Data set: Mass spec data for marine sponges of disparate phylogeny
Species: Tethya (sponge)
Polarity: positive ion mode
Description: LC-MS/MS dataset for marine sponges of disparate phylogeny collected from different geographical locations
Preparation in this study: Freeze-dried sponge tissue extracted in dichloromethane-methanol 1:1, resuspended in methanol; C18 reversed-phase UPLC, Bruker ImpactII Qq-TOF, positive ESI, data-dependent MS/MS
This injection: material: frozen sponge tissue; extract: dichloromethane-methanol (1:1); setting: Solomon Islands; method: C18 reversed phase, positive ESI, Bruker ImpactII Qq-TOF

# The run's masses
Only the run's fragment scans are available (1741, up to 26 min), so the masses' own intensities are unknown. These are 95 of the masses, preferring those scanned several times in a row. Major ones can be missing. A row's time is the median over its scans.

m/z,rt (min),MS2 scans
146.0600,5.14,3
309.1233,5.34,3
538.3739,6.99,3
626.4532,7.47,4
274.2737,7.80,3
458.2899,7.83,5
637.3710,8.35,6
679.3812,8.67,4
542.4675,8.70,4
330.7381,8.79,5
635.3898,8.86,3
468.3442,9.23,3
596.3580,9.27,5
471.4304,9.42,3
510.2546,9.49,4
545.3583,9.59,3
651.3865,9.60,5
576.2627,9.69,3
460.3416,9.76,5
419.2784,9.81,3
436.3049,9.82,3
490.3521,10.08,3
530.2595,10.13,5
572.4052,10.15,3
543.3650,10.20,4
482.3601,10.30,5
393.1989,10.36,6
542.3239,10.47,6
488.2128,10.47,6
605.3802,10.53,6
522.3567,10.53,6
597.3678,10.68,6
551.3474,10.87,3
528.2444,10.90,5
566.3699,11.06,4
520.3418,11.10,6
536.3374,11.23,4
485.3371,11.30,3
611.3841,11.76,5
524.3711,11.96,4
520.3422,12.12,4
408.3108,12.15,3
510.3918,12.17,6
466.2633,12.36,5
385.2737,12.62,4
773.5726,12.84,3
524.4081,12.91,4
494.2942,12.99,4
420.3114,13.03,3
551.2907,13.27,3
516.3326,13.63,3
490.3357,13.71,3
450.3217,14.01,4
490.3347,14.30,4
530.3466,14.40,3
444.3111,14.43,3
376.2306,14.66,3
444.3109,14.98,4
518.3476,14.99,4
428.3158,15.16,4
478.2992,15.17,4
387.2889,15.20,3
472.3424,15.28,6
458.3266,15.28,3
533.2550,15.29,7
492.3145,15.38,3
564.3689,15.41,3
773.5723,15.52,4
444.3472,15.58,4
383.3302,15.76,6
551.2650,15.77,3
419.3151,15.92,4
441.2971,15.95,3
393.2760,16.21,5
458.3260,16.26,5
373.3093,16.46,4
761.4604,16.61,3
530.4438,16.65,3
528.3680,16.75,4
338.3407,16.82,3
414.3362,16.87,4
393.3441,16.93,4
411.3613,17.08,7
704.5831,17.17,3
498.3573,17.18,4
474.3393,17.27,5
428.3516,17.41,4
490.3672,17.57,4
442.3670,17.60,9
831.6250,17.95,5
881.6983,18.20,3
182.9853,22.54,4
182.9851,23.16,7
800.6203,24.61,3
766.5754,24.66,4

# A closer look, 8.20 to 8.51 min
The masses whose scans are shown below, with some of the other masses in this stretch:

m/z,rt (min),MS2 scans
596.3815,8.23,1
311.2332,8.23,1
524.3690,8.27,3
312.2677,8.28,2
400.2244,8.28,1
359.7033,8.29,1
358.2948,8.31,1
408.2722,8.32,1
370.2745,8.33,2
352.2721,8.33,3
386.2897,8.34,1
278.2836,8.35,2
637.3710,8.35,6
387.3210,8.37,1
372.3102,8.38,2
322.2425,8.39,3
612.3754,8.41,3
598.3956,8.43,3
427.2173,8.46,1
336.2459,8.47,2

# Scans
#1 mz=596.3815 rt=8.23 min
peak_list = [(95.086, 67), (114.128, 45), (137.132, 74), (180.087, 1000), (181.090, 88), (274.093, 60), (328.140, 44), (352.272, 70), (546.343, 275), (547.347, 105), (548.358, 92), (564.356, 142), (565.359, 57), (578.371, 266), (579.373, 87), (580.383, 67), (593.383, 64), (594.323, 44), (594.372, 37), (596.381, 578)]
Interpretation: Precursor loses H2O to 578.371, CH4O to 564.356. Low-mass fragments fit 95.086 C7H11+. Candidate ion formulas, none certain: C32H54NO9+, score 0.48. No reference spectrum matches.

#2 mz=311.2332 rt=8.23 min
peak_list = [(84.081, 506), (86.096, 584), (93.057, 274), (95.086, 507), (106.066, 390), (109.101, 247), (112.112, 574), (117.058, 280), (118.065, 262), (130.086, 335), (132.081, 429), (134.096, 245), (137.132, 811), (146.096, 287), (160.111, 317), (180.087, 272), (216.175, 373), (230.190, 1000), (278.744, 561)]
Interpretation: Candidate ion formulas, none certain: C17H31N2O3+, score 0.79. Top candidate: [M+H]+ of C17H30N2O3. Assuming C17H31N2O3+: assigned ions: 230.190 C16H24N+, 216.175 C15H22N+, 160.111 C11H14N+, 146.096 C10H12N+, 134.096 C9H12N+, 132.081 C9H10N+, 130.086 C6H12NO2+, 118.065 C8H8N+, 112.112 C7H14N+, 109.101 C8H13+, 106.066 C7H8N+, 95.086 C7H11+, 86.096 C5H12N+, 84.081 C5H10N+. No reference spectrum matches.

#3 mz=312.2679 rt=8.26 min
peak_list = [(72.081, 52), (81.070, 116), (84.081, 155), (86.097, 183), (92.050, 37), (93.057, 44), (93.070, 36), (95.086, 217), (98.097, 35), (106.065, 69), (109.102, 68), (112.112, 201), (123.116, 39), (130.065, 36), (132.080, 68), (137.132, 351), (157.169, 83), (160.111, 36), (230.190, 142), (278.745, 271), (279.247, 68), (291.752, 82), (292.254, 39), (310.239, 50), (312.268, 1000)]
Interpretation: Best ion formula, uncertain: C22H34N+. Estimated probability 0.52.
Peak assignments:
72.081 C4H10N+
81.070 C6H9+
84.081 C5H10N+
86.097 C5H12N+
92.050 C6H6N+
93.070 C7H9+
95.086 C7H11+
98.097 C6H12N+
106.065 C7H8N+
109.102 C8H13+
112.112 C7H14N+
130.065 C9H8N+
132.080 C9H10N+
160.111 C11H14N+
230.190 C16H24N+
312.268 precursor

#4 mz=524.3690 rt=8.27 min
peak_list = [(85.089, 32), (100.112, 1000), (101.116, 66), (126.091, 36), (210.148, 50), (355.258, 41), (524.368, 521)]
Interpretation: Low-mass fragments fit 100.112 C6H14N+. Candidate ion formulas, none certain: C26H55NO7P+, score 0.25; C28H50N3O6+, score 0.14. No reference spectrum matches.

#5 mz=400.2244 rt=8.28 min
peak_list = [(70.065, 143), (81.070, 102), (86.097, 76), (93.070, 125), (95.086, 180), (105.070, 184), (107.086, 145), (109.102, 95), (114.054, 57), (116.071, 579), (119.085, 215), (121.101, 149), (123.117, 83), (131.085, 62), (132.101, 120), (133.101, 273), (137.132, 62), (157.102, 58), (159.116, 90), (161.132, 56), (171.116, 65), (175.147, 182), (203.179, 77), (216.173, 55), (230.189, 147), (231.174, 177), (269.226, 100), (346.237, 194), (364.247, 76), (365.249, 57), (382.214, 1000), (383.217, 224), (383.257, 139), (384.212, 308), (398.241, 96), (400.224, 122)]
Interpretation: Best ion formula, uncertain: C21H35ClNO4+. Estimated probability 0.53.
Peak assignments:
70.065 C4H8N+
81.070 C6H9+
86.097 C5H12N+
93.070 C7H9+
95.086 C7H11+
105.070 C8H9+
107.086 C8H11+
109.102 C8H13+
114.054 C5H8NO2+
116.071 C5H10NO2+
119.085 C9H11+
131.085 C10H11+
132.101 C6H14NO2+
133.101 C10H13+
157.102 C12H13+
159.116 C12H15+
161.132 C12H17+
171.116 C13H15+
175.147 C13H19+
203.179 C15H23+
216.173 C15H22N+
230.189 C16H24N+
231.174 C16H23O+
269.226 C20H29+
346.237 C21H32NO3+
364.247 C21H34NO4+
382.214 C21H33ClNO3+
400.224 precursor

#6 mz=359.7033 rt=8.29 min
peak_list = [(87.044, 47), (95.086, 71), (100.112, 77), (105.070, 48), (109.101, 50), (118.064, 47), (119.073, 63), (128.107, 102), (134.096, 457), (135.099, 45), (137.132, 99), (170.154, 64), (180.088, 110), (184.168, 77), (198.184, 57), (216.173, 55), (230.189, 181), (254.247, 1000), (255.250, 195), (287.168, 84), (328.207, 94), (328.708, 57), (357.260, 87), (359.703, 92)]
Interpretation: Low-mass fragments fit 134.096 C9H12N+, 100.112 C6H14N+, 95.086 C7H11+. No formula scored well. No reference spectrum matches.

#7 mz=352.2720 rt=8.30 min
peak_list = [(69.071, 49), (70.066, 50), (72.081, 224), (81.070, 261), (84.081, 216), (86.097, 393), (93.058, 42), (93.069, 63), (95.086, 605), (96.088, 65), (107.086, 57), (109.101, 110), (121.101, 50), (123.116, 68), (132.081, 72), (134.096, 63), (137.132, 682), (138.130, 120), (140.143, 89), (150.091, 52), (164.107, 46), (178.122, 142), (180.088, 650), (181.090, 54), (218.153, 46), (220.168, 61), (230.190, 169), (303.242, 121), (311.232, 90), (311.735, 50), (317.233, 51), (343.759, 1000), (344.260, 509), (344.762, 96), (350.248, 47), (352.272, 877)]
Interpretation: Low-mass fragments fit 140.143 C9H18N+, 134.096 C9H12N+, 132.081 C9H10N+, 109.101 C8H13+, 107.086 C8H11+, 95.086 C7H11+, 93.069 C7H9+, 86.097 C5H12N+, 84.081 C5H10N+, 81.070 C6H9+, 72.081 C4H10N+. No formula scored well. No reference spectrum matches.

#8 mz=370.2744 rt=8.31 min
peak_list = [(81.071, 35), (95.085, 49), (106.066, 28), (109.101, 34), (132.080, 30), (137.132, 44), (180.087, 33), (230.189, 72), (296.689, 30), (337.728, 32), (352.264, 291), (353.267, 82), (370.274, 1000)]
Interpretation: Best ion formula, uncertain: C24H36NO2+. Estimated probability 0.69.
Ranked candidates for C24H35NO2 [M+H]+:
0.05 CC1(C)CCCC2(C)C1CCC1(C)c3cc(CCC(=O)O)ncc3CCC12
0.04 CC1(C)CCCC2(C)C1CCC(C)(O)C2CC1=NOC(c2ccccc2)C1
0.03 O=C1OC2CCCCC2C2(CCCCC2)C1CCCCNc1ccccc1
0.88 not listed
Peak assignments:
81.071 C6H9+
95.085 C7H11+
106.066 C7H8N+
109.101 C8H13+
132.080 C9H10N+
230.189 C16H24N+
352.264 C24H34NO+
370.274 precursor

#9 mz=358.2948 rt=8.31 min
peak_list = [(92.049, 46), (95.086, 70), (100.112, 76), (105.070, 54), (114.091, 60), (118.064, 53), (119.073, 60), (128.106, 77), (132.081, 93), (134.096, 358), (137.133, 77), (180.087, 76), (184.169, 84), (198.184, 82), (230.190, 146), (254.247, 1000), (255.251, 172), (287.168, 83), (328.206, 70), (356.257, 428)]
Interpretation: Best ion formula, uncertain: C20H40NO4+. Estimated probability 0.66.
Peak assignments:
92.049 C6H6N+
95.086 C7H11+
100.112 C6H14N+
105.070 C8H9+
114.091 C6H12NO+
118.064 C8H8N+
128.106 C7H14NO+
132.081 C9H10N+
134.096 C9H12N+
184.169 C11H22NO+
198.184 C12H24NO+
254.247 C16H32NO+

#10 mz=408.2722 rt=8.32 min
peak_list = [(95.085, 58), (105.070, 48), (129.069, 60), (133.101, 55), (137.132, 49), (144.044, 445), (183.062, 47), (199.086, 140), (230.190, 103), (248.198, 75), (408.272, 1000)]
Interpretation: Low-mass fragments fit 133.101 C10H13+, 105.070 C8H9+, 95.085 C7H11+. No formula scored well. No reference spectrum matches.

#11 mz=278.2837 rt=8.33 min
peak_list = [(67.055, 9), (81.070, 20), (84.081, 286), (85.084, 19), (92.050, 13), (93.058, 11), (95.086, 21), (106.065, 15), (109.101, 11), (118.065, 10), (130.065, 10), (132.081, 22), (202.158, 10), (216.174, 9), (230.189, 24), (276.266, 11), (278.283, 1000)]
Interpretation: Composition C19H36N+; not identified further. Estimated probability 1.00.
Ranked candidates for C19H35N [M+H]+:
0.17 Perhexiline, C1CCC(C(CC2CCCCN2)C2CCCCC2)CC1
0.08 C=CCCCCCCCC1CCC2CCCCC(C)N12
0.05 277D 2,5-Pyrrolidine trans, C=CCCCCCCCC1CCC(CCCCC=C)N1
0.70 not listed
Peak assignments:
81.070 C6H9+
84.081 C5H10N+
95.086 C7H11+
278.283 precursor

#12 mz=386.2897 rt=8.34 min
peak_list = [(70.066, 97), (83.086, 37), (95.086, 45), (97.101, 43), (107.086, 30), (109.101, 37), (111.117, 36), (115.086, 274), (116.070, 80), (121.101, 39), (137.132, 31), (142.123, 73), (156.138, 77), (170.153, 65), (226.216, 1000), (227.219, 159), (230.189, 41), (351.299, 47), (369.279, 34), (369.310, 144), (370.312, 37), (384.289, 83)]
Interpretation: Low-mass fragments fit 116.070 C5H10NO2+, 115.086 C5H11N2O+, 70.066 C4H8N+. No formula scored well. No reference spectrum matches.

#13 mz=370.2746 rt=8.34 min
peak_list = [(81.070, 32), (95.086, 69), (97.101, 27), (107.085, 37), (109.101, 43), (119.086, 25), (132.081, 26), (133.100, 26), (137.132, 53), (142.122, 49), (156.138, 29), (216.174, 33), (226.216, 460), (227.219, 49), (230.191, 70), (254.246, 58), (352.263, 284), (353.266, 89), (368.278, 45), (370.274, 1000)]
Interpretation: Precursor ion composition C24H36NO2+; no structure assigned.
Peak assignments:
81.070 C6H9+
95.086 C7H11+
97.101 C7H13+
107.085 C8H11+
109.101 C8H13+
119.086 C9H11+
132.081 C9H10N+
133.100 C10H13+
142.122 C8H16NO+
156.138 C9H18NO+
216.174 C15H22N+
226.216 C14H28NO+
230.191 C16H24N+
254.246 C16H32NO+
352.263 C24H34NO+
370.274 precursor

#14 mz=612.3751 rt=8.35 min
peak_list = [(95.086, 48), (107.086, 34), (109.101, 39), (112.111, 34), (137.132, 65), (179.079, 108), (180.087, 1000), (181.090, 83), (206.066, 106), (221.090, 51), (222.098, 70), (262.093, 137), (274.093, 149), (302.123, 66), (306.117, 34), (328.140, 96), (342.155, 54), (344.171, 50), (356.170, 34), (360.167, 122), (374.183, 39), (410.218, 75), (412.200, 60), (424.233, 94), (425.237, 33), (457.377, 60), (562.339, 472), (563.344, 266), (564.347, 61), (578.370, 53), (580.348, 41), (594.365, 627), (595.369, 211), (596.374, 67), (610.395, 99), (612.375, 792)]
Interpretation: Best ion formula, uncertain: C33H50N5O6+. Estimated probability 0.56.
Peak assignments:
95.086 C7H11+
262.093 C11H12N5O3+
274.093 C12H12N5O3+
302.123 C14H16N5O3+
328.140 C16H18N5O3+
342.155 C17H20N5O3+
344.171 C17H22N5O3+
360.167 C17H22N5O4+
410.218 C22H28N5O3+
412.200 C21H26N5O4+
424.233 C23H30N5O3+
562.339 C32H44N5O4+
580.348 C32H46N5O5+
594.365 C33H48N5O5+
612.375 precursor

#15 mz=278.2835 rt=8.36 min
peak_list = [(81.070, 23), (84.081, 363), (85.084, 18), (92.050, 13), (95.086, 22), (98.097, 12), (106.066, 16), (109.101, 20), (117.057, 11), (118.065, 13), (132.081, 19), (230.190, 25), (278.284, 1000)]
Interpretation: Composition C19H36N+; not identified further. Estimated probability 1.00.
Ranked candidates for C19H35N [M+H]+:
0.17 Perhexiline, C1CCC(C(CC2CCCCN2)C2CCCCC2)CC1
0.08 C=CCCCCCCCC1CCC2CCCCC(C)N12
0.05 277D 2,5-Pyrrolidine trans, C=CCCCCCCCC1CCC(CCCCC=C)N1
0.70 not listed
Peak assignments:
81.070 C6H9+
84.081 C5H10N+
95.086 C7H11+
109.101 C8H13+
278.284 precursor

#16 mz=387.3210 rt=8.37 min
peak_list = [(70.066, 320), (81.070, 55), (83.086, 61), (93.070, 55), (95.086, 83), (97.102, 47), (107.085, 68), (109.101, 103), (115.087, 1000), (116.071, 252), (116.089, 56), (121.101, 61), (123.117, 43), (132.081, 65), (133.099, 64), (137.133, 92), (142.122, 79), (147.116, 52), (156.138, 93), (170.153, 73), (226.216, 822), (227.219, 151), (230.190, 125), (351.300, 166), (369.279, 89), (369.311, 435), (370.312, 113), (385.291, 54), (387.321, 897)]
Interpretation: [M+H]+ of C21H42N2O4; a weak lead is 3-hydroxyhexadecanoyl ornithine, CCCCCCCCCCCCCC(O)CC(=O)NC(CCCN)C(=O)O or something close to it. Estimated probability 0.54.
Ranked candidates for C21H42N2O4 [M+H]+:
0.27 3-hydroxyhexadecanoyl ornithine, CCCCCCCCCCCCCC(O)CC(=O)NC(CCCN)C(=O)O
0.73 not listed
Peak assignments:
70.066 C4H8N+
81.070 C6H9+
83.086 C6H11+
93.070 C7H9+
95.086 C7H11+
97.102 C7H13+
107.085 C8H11+
109.101 C8H13+
115.087 C5H11N2O+
116.071 C5H10NO2+
132.081 C9H10N+
142.122 C8H16NO+
147.116 C11H15+
156.138 C9H18NO+
170.153 C10H20NO+
226.216 C14H28NO+
351.300 C21H39N2O2+
369.311 C21H41N2O3+
387.321 precursor

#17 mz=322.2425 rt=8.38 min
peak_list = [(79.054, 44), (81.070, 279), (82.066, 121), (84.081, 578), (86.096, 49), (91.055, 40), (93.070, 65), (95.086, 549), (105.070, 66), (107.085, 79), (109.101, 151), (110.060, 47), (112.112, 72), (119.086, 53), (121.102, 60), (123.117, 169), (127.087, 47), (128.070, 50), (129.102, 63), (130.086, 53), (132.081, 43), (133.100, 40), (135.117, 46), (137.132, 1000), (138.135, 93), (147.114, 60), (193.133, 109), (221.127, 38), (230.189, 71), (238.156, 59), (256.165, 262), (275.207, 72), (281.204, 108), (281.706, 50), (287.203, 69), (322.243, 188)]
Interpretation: Low-mass fragments fit 119.086 C9H11+, 112.112 C7H14N+, 109.101 C8H13+, 107.085 C8H11+, 105.070 C8H9+, 95.086 C7H11+, 93.070 C7H9+, 84.081 C5H10N+, 82.066 C5H8N+, 81.070 C6H9+. No formula scored well. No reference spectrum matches.

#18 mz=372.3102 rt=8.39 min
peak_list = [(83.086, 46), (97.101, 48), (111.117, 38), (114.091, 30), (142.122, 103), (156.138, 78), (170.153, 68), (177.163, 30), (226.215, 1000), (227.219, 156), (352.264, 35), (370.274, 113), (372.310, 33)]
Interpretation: Best ion formula, uncertain: C21H42NO4+. Estimated probability 0.84.
Peak assignments:
83.086 C6H11+
97.101 C7H13+
142.122 C8H16NO+
156.138 C9H18NO+
170.153 C10H20NO+
226.215 C14H28NO+
372.310 precursor

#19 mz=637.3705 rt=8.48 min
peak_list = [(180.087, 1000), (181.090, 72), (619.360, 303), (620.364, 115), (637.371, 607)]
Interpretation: Precursor loses H2O to 619.360. Candidate ion formulas, none certain: C33H53N2O10+, score 0.20. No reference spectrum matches.

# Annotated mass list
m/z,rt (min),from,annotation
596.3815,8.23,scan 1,unassigned
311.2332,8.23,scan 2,unassigned
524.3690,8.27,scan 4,unassigned
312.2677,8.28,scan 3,tentatively C22H34N+
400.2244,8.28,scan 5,tentatively C21H35ClNO4+
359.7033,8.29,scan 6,unassigned
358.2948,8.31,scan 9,tentatively C20H40NO4+
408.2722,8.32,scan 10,unassigned
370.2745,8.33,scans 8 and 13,tentatively C24H36NO2+
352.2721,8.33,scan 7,unassigned
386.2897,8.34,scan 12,unassigned
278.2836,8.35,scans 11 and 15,C19H36N+
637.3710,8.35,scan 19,unassigned
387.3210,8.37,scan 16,"tentatively 3-hydroxyhexadecanoyl ornithine or an isomer, C21H42N2O4 [M+H]+"
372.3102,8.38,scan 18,tentatively C21H42NO4+
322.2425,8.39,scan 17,unassigned
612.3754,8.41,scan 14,tentatively C33H50N5O6+
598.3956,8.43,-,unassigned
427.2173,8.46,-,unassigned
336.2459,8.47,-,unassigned